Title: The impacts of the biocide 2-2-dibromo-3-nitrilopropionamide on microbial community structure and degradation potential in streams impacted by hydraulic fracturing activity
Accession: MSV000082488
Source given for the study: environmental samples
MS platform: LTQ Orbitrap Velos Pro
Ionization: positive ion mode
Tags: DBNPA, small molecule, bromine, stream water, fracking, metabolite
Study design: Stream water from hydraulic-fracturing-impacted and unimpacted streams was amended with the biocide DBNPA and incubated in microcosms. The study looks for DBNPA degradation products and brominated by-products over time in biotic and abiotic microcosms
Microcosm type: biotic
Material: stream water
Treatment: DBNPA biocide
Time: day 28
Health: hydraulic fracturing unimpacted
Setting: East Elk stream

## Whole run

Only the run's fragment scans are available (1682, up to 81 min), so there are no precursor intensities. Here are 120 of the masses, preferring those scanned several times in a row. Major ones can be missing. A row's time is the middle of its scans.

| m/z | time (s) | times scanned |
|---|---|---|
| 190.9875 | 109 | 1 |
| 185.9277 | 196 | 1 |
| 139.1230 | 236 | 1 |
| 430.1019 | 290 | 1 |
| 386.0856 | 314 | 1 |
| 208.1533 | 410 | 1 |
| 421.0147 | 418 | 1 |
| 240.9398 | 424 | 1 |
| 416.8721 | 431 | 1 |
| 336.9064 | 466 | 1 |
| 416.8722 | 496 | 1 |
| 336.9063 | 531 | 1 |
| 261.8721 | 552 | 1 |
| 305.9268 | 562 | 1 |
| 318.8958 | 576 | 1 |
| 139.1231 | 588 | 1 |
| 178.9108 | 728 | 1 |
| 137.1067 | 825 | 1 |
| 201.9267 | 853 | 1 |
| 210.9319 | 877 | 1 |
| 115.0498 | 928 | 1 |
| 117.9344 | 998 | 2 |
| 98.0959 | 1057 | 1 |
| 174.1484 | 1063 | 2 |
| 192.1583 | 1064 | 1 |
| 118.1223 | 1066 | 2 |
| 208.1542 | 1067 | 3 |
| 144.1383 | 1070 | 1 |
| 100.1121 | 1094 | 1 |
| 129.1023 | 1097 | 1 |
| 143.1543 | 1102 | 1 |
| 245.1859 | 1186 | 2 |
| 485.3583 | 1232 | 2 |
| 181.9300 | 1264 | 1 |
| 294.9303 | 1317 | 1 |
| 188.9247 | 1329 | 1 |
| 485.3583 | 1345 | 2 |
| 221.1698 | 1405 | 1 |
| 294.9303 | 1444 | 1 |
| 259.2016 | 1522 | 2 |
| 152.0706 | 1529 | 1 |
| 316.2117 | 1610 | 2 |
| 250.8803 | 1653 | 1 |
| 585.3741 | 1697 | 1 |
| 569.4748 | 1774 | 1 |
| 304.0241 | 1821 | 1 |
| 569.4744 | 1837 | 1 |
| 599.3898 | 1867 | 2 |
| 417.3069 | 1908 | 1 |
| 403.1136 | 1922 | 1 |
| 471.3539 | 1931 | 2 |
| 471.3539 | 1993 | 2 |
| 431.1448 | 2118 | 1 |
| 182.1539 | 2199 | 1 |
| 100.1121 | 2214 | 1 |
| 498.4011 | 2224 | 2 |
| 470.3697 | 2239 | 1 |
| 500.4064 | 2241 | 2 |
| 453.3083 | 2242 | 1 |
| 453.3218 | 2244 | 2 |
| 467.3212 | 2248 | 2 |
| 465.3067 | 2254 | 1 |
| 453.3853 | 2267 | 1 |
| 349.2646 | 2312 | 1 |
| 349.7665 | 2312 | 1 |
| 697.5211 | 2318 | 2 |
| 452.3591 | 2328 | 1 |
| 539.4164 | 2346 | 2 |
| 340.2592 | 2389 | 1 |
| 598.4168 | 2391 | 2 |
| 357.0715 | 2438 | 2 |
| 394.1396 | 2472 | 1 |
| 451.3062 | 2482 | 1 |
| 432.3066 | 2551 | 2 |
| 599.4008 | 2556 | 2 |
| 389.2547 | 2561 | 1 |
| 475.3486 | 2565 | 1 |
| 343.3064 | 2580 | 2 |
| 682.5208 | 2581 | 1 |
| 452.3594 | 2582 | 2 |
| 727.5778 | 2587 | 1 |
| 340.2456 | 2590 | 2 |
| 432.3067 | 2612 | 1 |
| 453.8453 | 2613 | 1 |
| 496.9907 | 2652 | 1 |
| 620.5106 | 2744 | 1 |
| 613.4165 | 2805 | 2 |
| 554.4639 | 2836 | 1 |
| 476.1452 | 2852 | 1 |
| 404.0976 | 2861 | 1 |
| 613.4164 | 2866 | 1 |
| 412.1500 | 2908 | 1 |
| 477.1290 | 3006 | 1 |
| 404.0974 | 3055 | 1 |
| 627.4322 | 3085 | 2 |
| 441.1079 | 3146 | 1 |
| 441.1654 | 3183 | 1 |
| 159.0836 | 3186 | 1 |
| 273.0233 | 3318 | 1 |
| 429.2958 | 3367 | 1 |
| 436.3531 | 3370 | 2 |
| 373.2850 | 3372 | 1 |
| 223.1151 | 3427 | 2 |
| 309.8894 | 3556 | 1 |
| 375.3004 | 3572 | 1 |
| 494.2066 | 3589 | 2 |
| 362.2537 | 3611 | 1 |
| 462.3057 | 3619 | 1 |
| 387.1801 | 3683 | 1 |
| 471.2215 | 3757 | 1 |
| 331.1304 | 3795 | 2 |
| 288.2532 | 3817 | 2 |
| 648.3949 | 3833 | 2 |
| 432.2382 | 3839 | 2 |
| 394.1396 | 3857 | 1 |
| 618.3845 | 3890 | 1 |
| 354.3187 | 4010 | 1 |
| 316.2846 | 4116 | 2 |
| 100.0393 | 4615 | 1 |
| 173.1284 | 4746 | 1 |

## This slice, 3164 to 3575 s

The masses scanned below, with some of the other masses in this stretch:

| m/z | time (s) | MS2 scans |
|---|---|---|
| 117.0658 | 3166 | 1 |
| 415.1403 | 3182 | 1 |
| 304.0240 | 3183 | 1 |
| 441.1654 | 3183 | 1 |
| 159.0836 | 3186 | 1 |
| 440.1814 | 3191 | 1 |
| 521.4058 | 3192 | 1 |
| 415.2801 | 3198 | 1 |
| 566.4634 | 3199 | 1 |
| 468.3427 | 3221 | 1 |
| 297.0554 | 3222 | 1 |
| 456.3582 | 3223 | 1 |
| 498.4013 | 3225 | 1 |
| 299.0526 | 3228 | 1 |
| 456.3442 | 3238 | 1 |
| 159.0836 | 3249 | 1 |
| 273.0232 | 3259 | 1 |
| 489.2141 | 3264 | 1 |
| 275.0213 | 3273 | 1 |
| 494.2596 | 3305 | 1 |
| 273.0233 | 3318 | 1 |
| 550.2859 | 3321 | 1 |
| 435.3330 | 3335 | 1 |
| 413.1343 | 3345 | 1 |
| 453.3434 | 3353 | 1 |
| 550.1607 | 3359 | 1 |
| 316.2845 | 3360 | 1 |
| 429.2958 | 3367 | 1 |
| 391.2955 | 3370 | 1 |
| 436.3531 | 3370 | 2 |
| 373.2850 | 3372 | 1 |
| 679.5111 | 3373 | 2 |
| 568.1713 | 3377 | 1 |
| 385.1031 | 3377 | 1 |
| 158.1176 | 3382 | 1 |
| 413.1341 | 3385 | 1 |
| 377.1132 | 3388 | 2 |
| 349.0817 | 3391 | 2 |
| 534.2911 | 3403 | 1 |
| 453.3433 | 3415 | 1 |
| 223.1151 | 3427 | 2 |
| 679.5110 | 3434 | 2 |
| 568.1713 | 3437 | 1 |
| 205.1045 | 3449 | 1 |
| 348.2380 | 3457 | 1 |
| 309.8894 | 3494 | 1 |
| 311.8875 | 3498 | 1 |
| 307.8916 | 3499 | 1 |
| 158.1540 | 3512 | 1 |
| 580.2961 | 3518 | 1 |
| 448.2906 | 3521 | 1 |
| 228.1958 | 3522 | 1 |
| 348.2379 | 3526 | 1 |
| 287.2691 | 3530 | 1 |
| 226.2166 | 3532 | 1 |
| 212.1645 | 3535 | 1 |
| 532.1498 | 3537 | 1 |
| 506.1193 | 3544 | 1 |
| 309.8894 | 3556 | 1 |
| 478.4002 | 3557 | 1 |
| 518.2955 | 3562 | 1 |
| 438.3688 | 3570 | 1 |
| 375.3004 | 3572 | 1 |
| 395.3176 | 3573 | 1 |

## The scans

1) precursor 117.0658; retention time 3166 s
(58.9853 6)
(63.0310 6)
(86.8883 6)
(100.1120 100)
Best ion formula, uncertain: C4H9N2O2+. Much of the strong signal is not assigned to this ion.

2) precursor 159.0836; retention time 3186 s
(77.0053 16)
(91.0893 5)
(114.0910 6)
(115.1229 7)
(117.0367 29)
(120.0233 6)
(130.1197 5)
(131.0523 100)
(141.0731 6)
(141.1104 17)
Best ion formula, uncertain: C8H15OS+. The call may need more than this one scan. Estimated probability 0.84.
Peak formulas, by exact mass:
- 141.0731 C8H13S+ (loss of H2O)
- 131.0523 C6H11OS+ (loss of C2H4)
- 117.0367 C5H9OS+ (loss of C3H6)
- 77.0053 C2H5OS+ (loss of C6H10)

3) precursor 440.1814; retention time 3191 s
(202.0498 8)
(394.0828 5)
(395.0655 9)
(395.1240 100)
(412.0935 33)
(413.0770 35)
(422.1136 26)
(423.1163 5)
Ion C23H26N3O6+, likely [M+H]+ of C23H25N3O6; structure open. Estimated probability 0.74.
Structure candidates for C23H25N3O6 [M+H]+, most likely first:
- CCC(O)(C(=O)O)c1cc2n(c(=O)c1CO)Cc1cc3c(CN(C)C)c(O)ccc3nc1-2 (28%)
- not listed (72%)
Peak formulas, by exact mass:
- 395.1240 C21H19N2O6+ (loss of C2H7N)
- 202.0498 C11H8NO3+

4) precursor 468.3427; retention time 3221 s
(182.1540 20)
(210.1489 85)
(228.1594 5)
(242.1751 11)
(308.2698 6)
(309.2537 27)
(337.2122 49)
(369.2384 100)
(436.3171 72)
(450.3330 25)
Ion C25H46N3O5+, likely [M+H]+ of C25H45N3O5; structure open. Estimated probability 0.90.
Peak formulas, by exact mass:
- 450.3330 C25H44N3O4+ (loss of H2O)
- 436.3171 C24H42N3O4+ (loss of CH4O)
- 369.2384 C19H33N2O5+ (loss of C6H13N)
- 337.2122 C18H29N2O4+
- 309.2537 C18H33N2O2+
- 308.2698 C18H34N3O+
- 242.1751 C13H24NO3+
- 228.1594 C12H22NO3+
- 210.1489 C12H20NO2+
- 182.1540 C11H20NO+

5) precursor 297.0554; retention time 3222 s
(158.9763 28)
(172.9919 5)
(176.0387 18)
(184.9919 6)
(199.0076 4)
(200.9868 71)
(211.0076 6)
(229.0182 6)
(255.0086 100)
[M+H]+ of imazalil (C14H14Cl2N2O); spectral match. C=CCOC(Cn1ccnc1)c1ccc(Cl)cc1Cl Stereochemistry is not determined.
Peak formulas, by exact mass:
- 255.0086 C11H9Cl2N2O+ (loss of C3H6)
- 229.0182 C11H11Cl2O+ (loss of C3H4N2)
- 211.0076 C11H9Cl2+ (loss of C3H6N2O)
- 200.9868 C9H7Cl2O+ (loss of C5H8N2)
- 199.0076 C10H9Cl2+ (loss of C4H6N2O)
- 184.9919 C9H7Cl2+
- 176.0387 C11H9Cl+•
- 172.9919 C8H7Cl2+
- 158.9763 C7H5Cl2+

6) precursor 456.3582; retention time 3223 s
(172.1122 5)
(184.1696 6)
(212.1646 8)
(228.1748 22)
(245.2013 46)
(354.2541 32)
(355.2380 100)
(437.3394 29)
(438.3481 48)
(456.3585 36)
Best ion formula, uncertain: C28H46N3O2+. Estimated probability 0.55.
Peak formulas, by exact mass:
- 456.3585 precursor
- 438.3481 C28H44N3O+ (loss of H2O)
- 437.3394 C28H43N3O+•
- 355.2380 C22H31N2O2+
- 354.2541 C22H32N3O+
- 245.2013 C16H25N2+
- 228.1748 C16H22N+
- 212.1646 C12H22NO2+
- 184.1696 C11H22NO+
- 172.1122 C12H14N+

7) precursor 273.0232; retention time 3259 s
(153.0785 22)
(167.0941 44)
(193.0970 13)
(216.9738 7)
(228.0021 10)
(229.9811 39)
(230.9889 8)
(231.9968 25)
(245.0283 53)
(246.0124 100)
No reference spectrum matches. Candidate ion formulas, none certain: C10H14BrN2O2+ 0.38. Mass differences fit HCN to 246.0124, CO to 245.0283, CH3NO to 228.0021.

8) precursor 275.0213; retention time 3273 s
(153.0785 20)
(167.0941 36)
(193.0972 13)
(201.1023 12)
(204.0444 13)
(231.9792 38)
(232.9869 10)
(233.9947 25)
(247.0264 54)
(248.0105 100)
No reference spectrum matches. Candidate ion formulas, none certain: C13H8ClN2O3+ 0.32. Mass differences fit HCN to 248.0105, CO to 247.0264.

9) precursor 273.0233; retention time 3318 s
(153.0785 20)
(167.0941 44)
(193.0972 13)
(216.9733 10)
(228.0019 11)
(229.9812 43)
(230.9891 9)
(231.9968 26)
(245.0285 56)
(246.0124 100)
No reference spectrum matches. Candidate ion formulas, none certain: C10H14BrN2O2+ 0.45. Mass differences fit HCN to 246.0124, CO to 245.0285, CH3NO to 228.0019.

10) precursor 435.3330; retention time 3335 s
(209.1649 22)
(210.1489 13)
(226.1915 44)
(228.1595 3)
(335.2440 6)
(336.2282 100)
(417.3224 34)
Best ion formula, uncertain: C24H43N4O3+. Possibly formed in the source. Estimated probability 0.65.
Peak formulas, by exact mass:
- 417.3224 C24H41N4O2+ (loss of H2O)
- 336.2282 C18H30N3O3+ (loss of C6H13N)
- 335.2440 C18H31N4O2+
- 226.1915 C12H24N3O+
- 210.1489 C12H20NO2+
- 209.1649 C12H21N2O+

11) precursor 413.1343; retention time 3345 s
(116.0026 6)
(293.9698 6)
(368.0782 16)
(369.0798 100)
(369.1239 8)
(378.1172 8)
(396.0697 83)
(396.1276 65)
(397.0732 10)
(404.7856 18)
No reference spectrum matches. No confident formula. Mass differences fit C2H7N to 368.0782.

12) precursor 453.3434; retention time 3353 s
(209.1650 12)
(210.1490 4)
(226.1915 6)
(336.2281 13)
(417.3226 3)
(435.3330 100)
Tentatively O=C1CCCCC(=O)NCCCCCCNC(=O)CCCCC(=O)NCCCCCCN1 (C24H44N4O4, [M+H]+). Estimated probability 0.64. Likely class: Lactams.
Structure candidates for C24H44N4O4 [M+H]+, most likely first:
- O=C1CCCCC(=O)NCCCCCCNC(=O)CCCCC(=O)NCCCCCCN1 (64%)
- O=C1CCCCCNC(=O)CCCCCNC(=O)CCCCCNC(=O)CCCCCN1 (8%)
- not listed (28%)
Peak formulas, by exact mass:
- 435.3330 C24H43N4O3+ (loss of H2O)
- 336.2281 C18H30N3O3+
- 226.1915 C12H24N3O+
- 209.1650 C12H21N2O+

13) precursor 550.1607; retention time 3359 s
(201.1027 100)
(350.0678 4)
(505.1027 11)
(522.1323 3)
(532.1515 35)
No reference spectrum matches. Candidate ion formulas, none certain: C27H30NNaO8P+ 0.20; C28H30ClNNaO7+ 0.09. Mass differences fit H2O to 532.1515, C2H7N to 505.1027.

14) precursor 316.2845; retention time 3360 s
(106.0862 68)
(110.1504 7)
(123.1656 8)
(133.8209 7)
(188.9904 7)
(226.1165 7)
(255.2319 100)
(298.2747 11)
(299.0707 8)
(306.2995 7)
Ion C18H38NO3+, likely [M+H]+ of C18H37NO3; structure open. Estimated probability 0.82.
Structure candidates for C18H37NO3 [M+H]+, most likely first:
- N,N-bis(2-hydroxyethyl)tetradecanamide, CCCCCCCCCCCCCC(=O)N(CCO)CCO (46%)
- N-hydroxy-N-(2-hydroxyethyl)hexadecanamide, CCCCCCCCCCCCCCCC(=O)N(O)CCO (3%)
- not listed (51%)
Peak formulas, by exact mass:
- 298.2747 C18H36NO2+ (loss of H2O)
- 255.2319 C16H31O2+ (loss of C2H7NO)
- 106.0862 C4H12NO2+

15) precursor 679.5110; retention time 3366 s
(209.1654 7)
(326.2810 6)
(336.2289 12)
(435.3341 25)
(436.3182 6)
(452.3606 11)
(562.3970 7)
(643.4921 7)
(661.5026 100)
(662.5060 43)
Tentatively O=C1CCCCC(=O)NCCCCCCNC(=O)CCCCC(=O)NCCCCCCNC(=O)CCCCC(=O)NCCCCCCN1 (C36H66N6O6, [M+H]+). Estimated probability 0.63.
Structure candidates for C36H66N6O6 [M+H]+, most likely first:
- O=C1CCCCC(=O)NCCCCCCNC(=O)CCCCC(=O)NCCCCCCNC(=O)CCCCC(=O)NCCCCCCN1 (63%)
- not listed (37%)
Peak formulas, by exact mass:
- 661.5026 C36H65N6O5+ (loss of H2O)
- 643.4921 C36H63N6O4+ (loss of 2 H2O)
- 562.3970 C30H52N5O5+
- 452.3606 C24H46N5O3+
- 436.3182 C24H42N3O4+
- 435.3341 C24H43N4O3+
- 336.2289 C18H30N3O3+
- 326.2810 C18H36N3O2+
- 209.1654 C12H21N2O+

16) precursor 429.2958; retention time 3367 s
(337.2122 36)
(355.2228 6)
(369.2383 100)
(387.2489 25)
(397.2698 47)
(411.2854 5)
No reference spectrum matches. Candidate ion formulas, none certain: C22H41N2O6+ 0.71. Top candidate: [M+H]+ of C22H40N2O6. Under C22H41N2O6+: fragments: 411.2854 C22H39N2O5+, 397.2698 C21H37N2O5+, 387.2489 C19H35N2O6+, 369.2383 C19H33N2O5+, 355.2228 C18H31N2O5+. Mass differences fit CH4O to 397.2698, C3H6 to 387.2489.

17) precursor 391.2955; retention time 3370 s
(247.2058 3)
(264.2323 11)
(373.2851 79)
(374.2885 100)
Best ion formula, uncertain: C23H39N2O3+. Much of the strong signal is not assigned to this ion.

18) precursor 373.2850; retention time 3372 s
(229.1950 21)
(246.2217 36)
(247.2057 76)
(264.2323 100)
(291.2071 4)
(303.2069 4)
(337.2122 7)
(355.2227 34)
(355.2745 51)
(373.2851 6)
Ion formula C23H37N2O2+; adduct and structure open. Estimated probability 0.92.
Peak formulas, by exact mass:
- 373.2851 precursor
- 355.2745 C23H35N2O+ (loss of H2O)
- 303.2069 C18H27N2O2+ (loss of C5H10)
- 291.2071 C17H27N2O2+ (loss of C6H10)
- 264.2323 C17H30NO+
- 247.2057 C17H27O+
- 246.2217 C17H28N+
- 229.1950 C17H25+

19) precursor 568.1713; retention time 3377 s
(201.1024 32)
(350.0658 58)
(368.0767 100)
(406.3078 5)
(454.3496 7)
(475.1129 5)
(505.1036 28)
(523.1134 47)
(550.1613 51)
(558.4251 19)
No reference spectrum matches. Candidate ion formulas, none certain: C27H32NNaO9P+ 0.50; C31H26N3O8+ 0.15. Mass differences fit H2O to 550.1613, C2H7N to 523.1134.

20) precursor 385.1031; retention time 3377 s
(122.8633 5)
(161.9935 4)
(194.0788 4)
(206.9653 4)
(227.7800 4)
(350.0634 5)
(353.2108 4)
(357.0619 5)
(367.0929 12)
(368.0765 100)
Best ion formula, uncertain: C19H17N2O7+. Estimated probability 0.61.
Structure candidates for C19H16N2O7 [M+H]+, most likely first:
- NC(=O)C1=C(O)C2(O)C(=O)c3c(cc4cccc(O)c4c3O)CC2C(N)C1=O (48%)
- not listed (52%)
Peak formulas, by exact mass:
- 368.0765 C19H14NO7+ (loss of NH3)
- 367.0929 C19H15N2O6+ (loss of H2O)

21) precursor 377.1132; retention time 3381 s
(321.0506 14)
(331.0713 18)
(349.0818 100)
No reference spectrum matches. Candidate ion formulas, none certain: C21H17N2O5+ 0.47. Mass differences fit C2H4 to 349.0818, C2H6O to 331.0713, C4H8 to 321.0506.

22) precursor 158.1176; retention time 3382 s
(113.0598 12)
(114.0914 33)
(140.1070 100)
Ion C8H16NO2+, likely [M+H]+ of C8H15NO2; structure open. Estimated probability 0.89.
Peak formulas, by exact mass:
- 140.1070 C8H14NO+ (loss of H2O)
- 114.0914 C6H12NO+ (loss of C2H4O)
- 113.0598 C6H9O2+ (loss of C2H7N)

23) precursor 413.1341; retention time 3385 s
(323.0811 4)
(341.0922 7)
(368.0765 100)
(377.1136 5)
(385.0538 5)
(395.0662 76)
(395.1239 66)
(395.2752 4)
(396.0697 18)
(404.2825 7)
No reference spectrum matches. No confident formula. Mass differences fit H2O to 395.1239, C2H7N to 368.0765.

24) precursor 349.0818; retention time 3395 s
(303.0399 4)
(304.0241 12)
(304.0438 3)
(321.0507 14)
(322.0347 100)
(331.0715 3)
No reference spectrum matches. No confident formula. Mass differences fit C2H4 to 321.0507, C2H7N to 304.0241.

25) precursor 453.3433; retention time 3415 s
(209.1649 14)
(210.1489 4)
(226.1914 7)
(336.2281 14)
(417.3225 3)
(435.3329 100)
Tentatively O=C1CCCCC(=O)NCCCCCCNC(=O)CCCCC(=O)NCCCCCCN1 (C24H44N4O4, [M+H]+). Estimated probability 0.64. Likely class: Lactams.
Structure candidates for C24H44N4O4 [M+H]+, most likely first:
- O=C1CCCCC(=O)NCCCCCCNC(=O)CCCCC(=O)NCCCCCCN1 (64%)
- O=C1CCCCCNC(=O)CCCCCNC(=O)CCCCCNC(=O)CCCCCN1 (8%)
- not listed (28%)
Peak formulas, by exact mass:
- 435.3329 C24H43N4O3+ (loss of H2O)
- 336.2281 C18H30N3O3+
- 226.1914 C12H24N3O+
- 210.1489 C12H20NO2+
- 209.1649 C12H21N2O+

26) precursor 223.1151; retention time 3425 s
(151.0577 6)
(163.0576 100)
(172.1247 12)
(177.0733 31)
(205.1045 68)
Ion C13H19OS+, likely [M+H]+ of C13H18OS; structure open. Estimated probability 0.89.
Peak formulas, by exact mass:
- 205.1045 C13H17S+ (loss of H2O)
- 177.0733 C11H13S+ (loss of C2H6O)
- 172.1247 C13H16+•
- 163.0576 C10H11S+ (loss of C3H8O)
- 151.0577 C9H11S+ (loss of C4H8O)

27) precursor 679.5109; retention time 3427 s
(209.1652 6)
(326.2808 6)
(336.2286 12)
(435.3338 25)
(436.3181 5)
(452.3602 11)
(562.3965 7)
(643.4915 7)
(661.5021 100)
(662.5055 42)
Tentatively O=C1CCCCC(=O)NCCCCCCNC(=O)CCCCC(=O)NCCCCCCNC(=O)CCCCC(=O)NCCCCCCN1 (C36H66N6O6, [M+H]+). Estimated probability 0.63.
Structure candidates for C36H66N6O6 [M+H]+, most likely first:
- O=C1CCCCC(=O)NCCCCCCNC(=O)CCCCC(=O)NCCCCCCNC(=O)CCCCC(=O)NCCCCCCN1 (63%)
- not listed (37%)
Peak formulas, by exact mass:
- 661.5021 C36H65N6O5+ (loss of H2O)
- 643.4915 C36H63N6O4+ (loss of 2 H2O)
- 562.3965 C30H52N5O5+
- 452.3602 C24H46N5O3+
- 436.3181 C24H42N3O4+
- 435.3338 C24H43N4O3+
- 336.2286 C18H30N3O3+
- 326.2808 C18H36N3O2+
- 209.1652 C12H21N2O+

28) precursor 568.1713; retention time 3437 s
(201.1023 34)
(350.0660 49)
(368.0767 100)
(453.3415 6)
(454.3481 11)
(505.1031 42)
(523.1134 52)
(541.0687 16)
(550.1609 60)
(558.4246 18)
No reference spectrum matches. Candidate ion formulas, none certain: C31H26N3O8+ 0.29. Mass differences fit H2O to 550.1609, C2H7N to 523.1134.

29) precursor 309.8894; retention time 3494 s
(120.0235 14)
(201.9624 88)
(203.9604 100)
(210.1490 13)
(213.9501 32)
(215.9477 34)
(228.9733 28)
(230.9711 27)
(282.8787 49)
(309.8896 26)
Likely inorganic or metal-containing ion. Estimated probability 0.80.

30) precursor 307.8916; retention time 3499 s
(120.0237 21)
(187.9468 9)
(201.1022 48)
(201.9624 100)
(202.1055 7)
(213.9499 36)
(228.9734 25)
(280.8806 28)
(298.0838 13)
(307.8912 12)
Best ion formula, uncertain: C8H8Br2NO2+. Estimated probability 0.57.
Peak formulas, by exact mass:
- 307.8912 precursor
- 280.8806 C7H7Br2O2+ (loss of HCN)
- 228.9734 C8H8BrNO2+•
- 213.9499 C7H5BrNO2+ (loss of CH3Br)
- 201.9624 C7H7BrO2+•

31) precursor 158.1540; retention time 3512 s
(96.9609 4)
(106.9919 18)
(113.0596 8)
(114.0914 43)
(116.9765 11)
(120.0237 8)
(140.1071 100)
Ion C9H20NO+, likely [M+H]+ of C9H19NO; structure open. Much of the strong signal is not assigned to this ion.

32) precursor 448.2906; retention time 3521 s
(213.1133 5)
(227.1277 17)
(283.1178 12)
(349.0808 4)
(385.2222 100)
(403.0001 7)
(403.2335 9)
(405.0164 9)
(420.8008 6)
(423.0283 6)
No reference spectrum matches. Candidate ion formulas, none certain: C22H42NO8+ 0.29.

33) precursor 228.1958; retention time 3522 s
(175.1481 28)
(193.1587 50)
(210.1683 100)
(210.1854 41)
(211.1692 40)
Ion formula C13H26NO2+; adduct and structure open. Estimated probability 1.00.
Structure candidates for C13H25NO2 [M+H]+, most likely first:
- 13-aminotridec-8-enoic acid, NCCCCC=CCCCCCCC(=O)O (20%)
- not listed (80%)
Peak formulas, by exact mass:
- 210.1854 C13H24NO+ (loss of H2O)
- 193.1587 C13H21O+ (loss of H2O + NH3)
- 175.1481 C13H19+ (loss of 2 H2O + NH3)

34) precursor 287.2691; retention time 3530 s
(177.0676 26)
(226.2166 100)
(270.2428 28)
Ion C16H35N2O2+, likely [M+H]+ of C16H34N2O2; structure open. Estimated probability 0.99.
Structure candidates for C16H34N2O2 [M+H]+, most likely first:
- N-(2-aminoethyl)-N-(2-hydroxyethyl)dodecanamide, CCCCCCCCCCCC(=O)N(CCN)CCO (5%)
- N-[2-(2-hydroxyethylamino)ethyl]dodecanamide, CCCCCCCCCCCC(=O)NCCNCCO (5%)
- not listed (90%)
Peak formulas, by exact mass:
- 270.2428 C16H32NO2+ (loss of NH3)
- 226.2166 C14H28NO+ (loss of C2H7NO)

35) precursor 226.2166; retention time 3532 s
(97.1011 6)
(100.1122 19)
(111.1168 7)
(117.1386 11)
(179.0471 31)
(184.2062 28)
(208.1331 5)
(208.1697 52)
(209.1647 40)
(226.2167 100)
Best ion formula, uncertain: C14H28NO+. The call may need more than this one scan.

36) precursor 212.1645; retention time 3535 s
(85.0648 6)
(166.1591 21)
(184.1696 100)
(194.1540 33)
Ion formula C12H22NO2+; adduct and structure open. Estimated probability 0.99.
Peak formulas, by exact mass:
- 194.1540 C12H20NO+ (loss of H2O)
- 184.1696 C11H22NO+ (loss of CO)
- 166.1591 C11H20N+ (loss of CH2O2)
- 85.0648 C5H9O+

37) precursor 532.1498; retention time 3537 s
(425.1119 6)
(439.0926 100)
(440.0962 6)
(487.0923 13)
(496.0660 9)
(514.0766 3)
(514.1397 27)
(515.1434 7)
Ion C31H22N3O6+, likely [M+H]+ of C31H21N3O6; structure open. Estimated probability 0.71.
Structure candidates for C31H21N3O6 [M+H]+, most likely first:
- O=C(O)c1ccccc1C(=O)c1ccc(O)c(N=Nc2c(O)c(C(=O)Nc3ccccc3)cc3ccccc23)c1 (15%)
- not listed (85%)
Peak formulas, by exact mass:
- 514.1397 C31H20N3O5+ (loss of H2O)
- 487.0923 C29H15N2O6+ (loss of C2H7N)
- 439.0926 C25H15N2O6+ (loss of C6H7N)
- 425.1119 C25H17N2O5+

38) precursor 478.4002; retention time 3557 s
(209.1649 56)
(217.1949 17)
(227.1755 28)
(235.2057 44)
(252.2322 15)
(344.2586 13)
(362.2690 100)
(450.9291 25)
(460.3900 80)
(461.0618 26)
Best ion formula, uncertain: C28H52N3O3+. Estimated probability 0.84.
Peak formulas, by exact mass:
- 460.3900 C28H50N3O2+ (loss of H2O)
- 362.2690 C22H36NO3+
- 252.2322 C16H30NO+
- 235.2057 C16H27O+
- 227.1755 C12H23N2O2+
- 217.1949 C16H25+
- 209.1649 C12H21N2O+

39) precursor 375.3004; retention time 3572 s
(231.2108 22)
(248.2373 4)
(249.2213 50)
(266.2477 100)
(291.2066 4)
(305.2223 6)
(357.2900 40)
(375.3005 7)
Ion formula C23H39N2O2+; adduct and structure open. Estimated probability 0.99.
Peak formulas, by exact mass:
- 375.3005 precursor
- 357.2900 C23H37N2O+ (loss of H2O)
- 305.2223 C18H29N2O2+ (loss of C5H10)
- 291.2066 C17H27N2O2+ (loss of C6H12)
- 266.2477 C17H32NO+
- 249.2213 C17H29O+
- 248.2373 C17H30N+
- 231.2108 C17H27+

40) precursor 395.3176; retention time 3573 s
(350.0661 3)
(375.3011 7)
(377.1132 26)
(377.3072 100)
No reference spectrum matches. Candidate ion formulas, none certain: C24H43O4+ 0.78. Top candidate: [M+H]+ of C24H42O4. Mass differences fit H2O to 377.3072.

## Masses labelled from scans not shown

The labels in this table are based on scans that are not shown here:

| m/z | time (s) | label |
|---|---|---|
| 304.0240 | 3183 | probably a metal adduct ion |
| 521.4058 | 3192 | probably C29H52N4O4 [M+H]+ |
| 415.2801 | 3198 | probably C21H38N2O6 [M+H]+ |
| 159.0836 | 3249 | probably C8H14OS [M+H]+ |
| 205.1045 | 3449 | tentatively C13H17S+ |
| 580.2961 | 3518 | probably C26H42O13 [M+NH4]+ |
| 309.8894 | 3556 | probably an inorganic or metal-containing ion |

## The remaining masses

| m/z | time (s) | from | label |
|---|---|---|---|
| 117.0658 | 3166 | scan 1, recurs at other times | tentatively C4H9N2O2+ (the spectrum may be mixed) (perhaps background, or a peak's tail) |
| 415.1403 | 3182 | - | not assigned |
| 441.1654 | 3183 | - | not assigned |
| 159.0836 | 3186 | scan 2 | tentatively C8H15OS+ |
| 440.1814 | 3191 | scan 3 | probably C23H25N3O6 [M+H]+ |
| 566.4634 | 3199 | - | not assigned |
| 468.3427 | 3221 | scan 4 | probably C25H45N3O5 [M+H]+ |
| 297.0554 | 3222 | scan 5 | putatively imazalil, C14H14Cl2N2O [M+H]+ |
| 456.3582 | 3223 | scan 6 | tentatively C28H46N3O2+ |
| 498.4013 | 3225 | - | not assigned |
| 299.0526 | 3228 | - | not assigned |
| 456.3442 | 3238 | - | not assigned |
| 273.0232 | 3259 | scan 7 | not assigned |
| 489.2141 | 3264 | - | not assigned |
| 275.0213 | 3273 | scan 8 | not assigned |
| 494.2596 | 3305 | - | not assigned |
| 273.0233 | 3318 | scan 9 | not assigned |
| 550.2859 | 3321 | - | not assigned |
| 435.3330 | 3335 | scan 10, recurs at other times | tentatively C24H43N4O3+ (perhaps background, or a peak's tail) |
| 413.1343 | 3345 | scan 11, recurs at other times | not assigned (perhaps background, or a peak's tail) |
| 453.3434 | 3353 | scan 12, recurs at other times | tentatively O=C1CCCCC(=O)NCCCCCCNC(=O)CCCCC(=O)NCCCCCCN1, C24H44N4O4 [M+H]+, usually a lab contaminant (perhaps background, or a peak's tail) |
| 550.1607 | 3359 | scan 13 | not assigned |
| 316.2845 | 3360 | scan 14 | probably C18H37NO3 [M+H]+ |
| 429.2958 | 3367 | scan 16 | not assigned |
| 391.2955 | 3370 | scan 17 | tentatively C23H39N2O3+ (the spectrum may be mixed) |
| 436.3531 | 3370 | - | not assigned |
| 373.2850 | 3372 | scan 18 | C23H37N2O2+ |
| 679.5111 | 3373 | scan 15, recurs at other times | tentatively O=C1CCCCC(=O)NCCCCCCNC(=O)CCCCC(=O)NCCCCCCNC(=O)CCCCC(=O)NCCCCCCN1, C36H66N6O6 [M+H]+, usually a lab contaminant (perhaps background, or a peak's tail) |
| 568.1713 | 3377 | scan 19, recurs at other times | not assigned (perhaps background, or a peak's tail) |
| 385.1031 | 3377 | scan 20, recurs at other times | tentatively C19H17N2O7+ (perhaps background, or a peak's tail) |
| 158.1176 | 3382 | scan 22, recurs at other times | probably C8H15NO2 [M+H]+ (perhaps background, or a peak's tail) |
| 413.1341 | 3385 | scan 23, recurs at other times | not assigned (perhaps background, or a peak's tail) |
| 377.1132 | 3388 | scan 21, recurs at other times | not assigned (perhaps background, or a peak's tail) |
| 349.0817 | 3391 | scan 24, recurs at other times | not assigned (perhaps background, or a peak's tail) |
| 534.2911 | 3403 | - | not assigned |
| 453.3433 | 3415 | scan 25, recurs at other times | tentatively O=C1CCCCC(=O)NCCCCCCNC(=O)CCCCC(=O)NCCCCCCN1, C24H44N4O4 [M+H]+, usually a lab contaminant (perhaps background, or a peak's tail) |
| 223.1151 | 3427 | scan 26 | probably C13H18OS [M+H]+ |
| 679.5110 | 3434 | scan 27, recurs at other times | tentatively O=C1CCCCC(=O)NCCCCCCNC(=O)CCCCC(=O)NCCCCCCNC(=O)CCCCC(=O)NCCCCCCN1, C36H66N6O6 [M+H]+, usually a lab contaminant (perhaps background, or a peak's tail) |
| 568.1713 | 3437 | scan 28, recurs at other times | not assigned (perhaps background, or a peak's tail) |
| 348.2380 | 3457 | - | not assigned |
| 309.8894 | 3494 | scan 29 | probably an inorganic or metal-containing ion |
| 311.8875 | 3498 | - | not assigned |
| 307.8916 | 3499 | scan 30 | tentatively C8H8Br2NO2+ |
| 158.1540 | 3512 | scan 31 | probably C9H19NO [M+H]+ (the spectrum may be mixed) |
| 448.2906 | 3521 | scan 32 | not assigned |
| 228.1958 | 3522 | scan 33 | C13H26NO2+ |
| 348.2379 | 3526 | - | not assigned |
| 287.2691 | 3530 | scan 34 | probably C16H34N2O2 [M+H]+ |
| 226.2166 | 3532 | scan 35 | tentatively C14H28NO+ |
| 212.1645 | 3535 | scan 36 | C12H22NO2+ |
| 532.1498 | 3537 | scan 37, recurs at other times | probably C31H21N3O6 [M+H]+ (perhaps background, or a peak's tail) |
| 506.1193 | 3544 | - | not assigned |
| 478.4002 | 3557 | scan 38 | tentatively C28H52N3O3+ |
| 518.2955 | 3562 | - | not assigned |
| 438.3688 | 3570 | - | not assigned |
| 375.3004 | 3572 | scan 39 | C23H39N2O2+ |
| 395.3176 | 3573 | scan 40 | not assigned |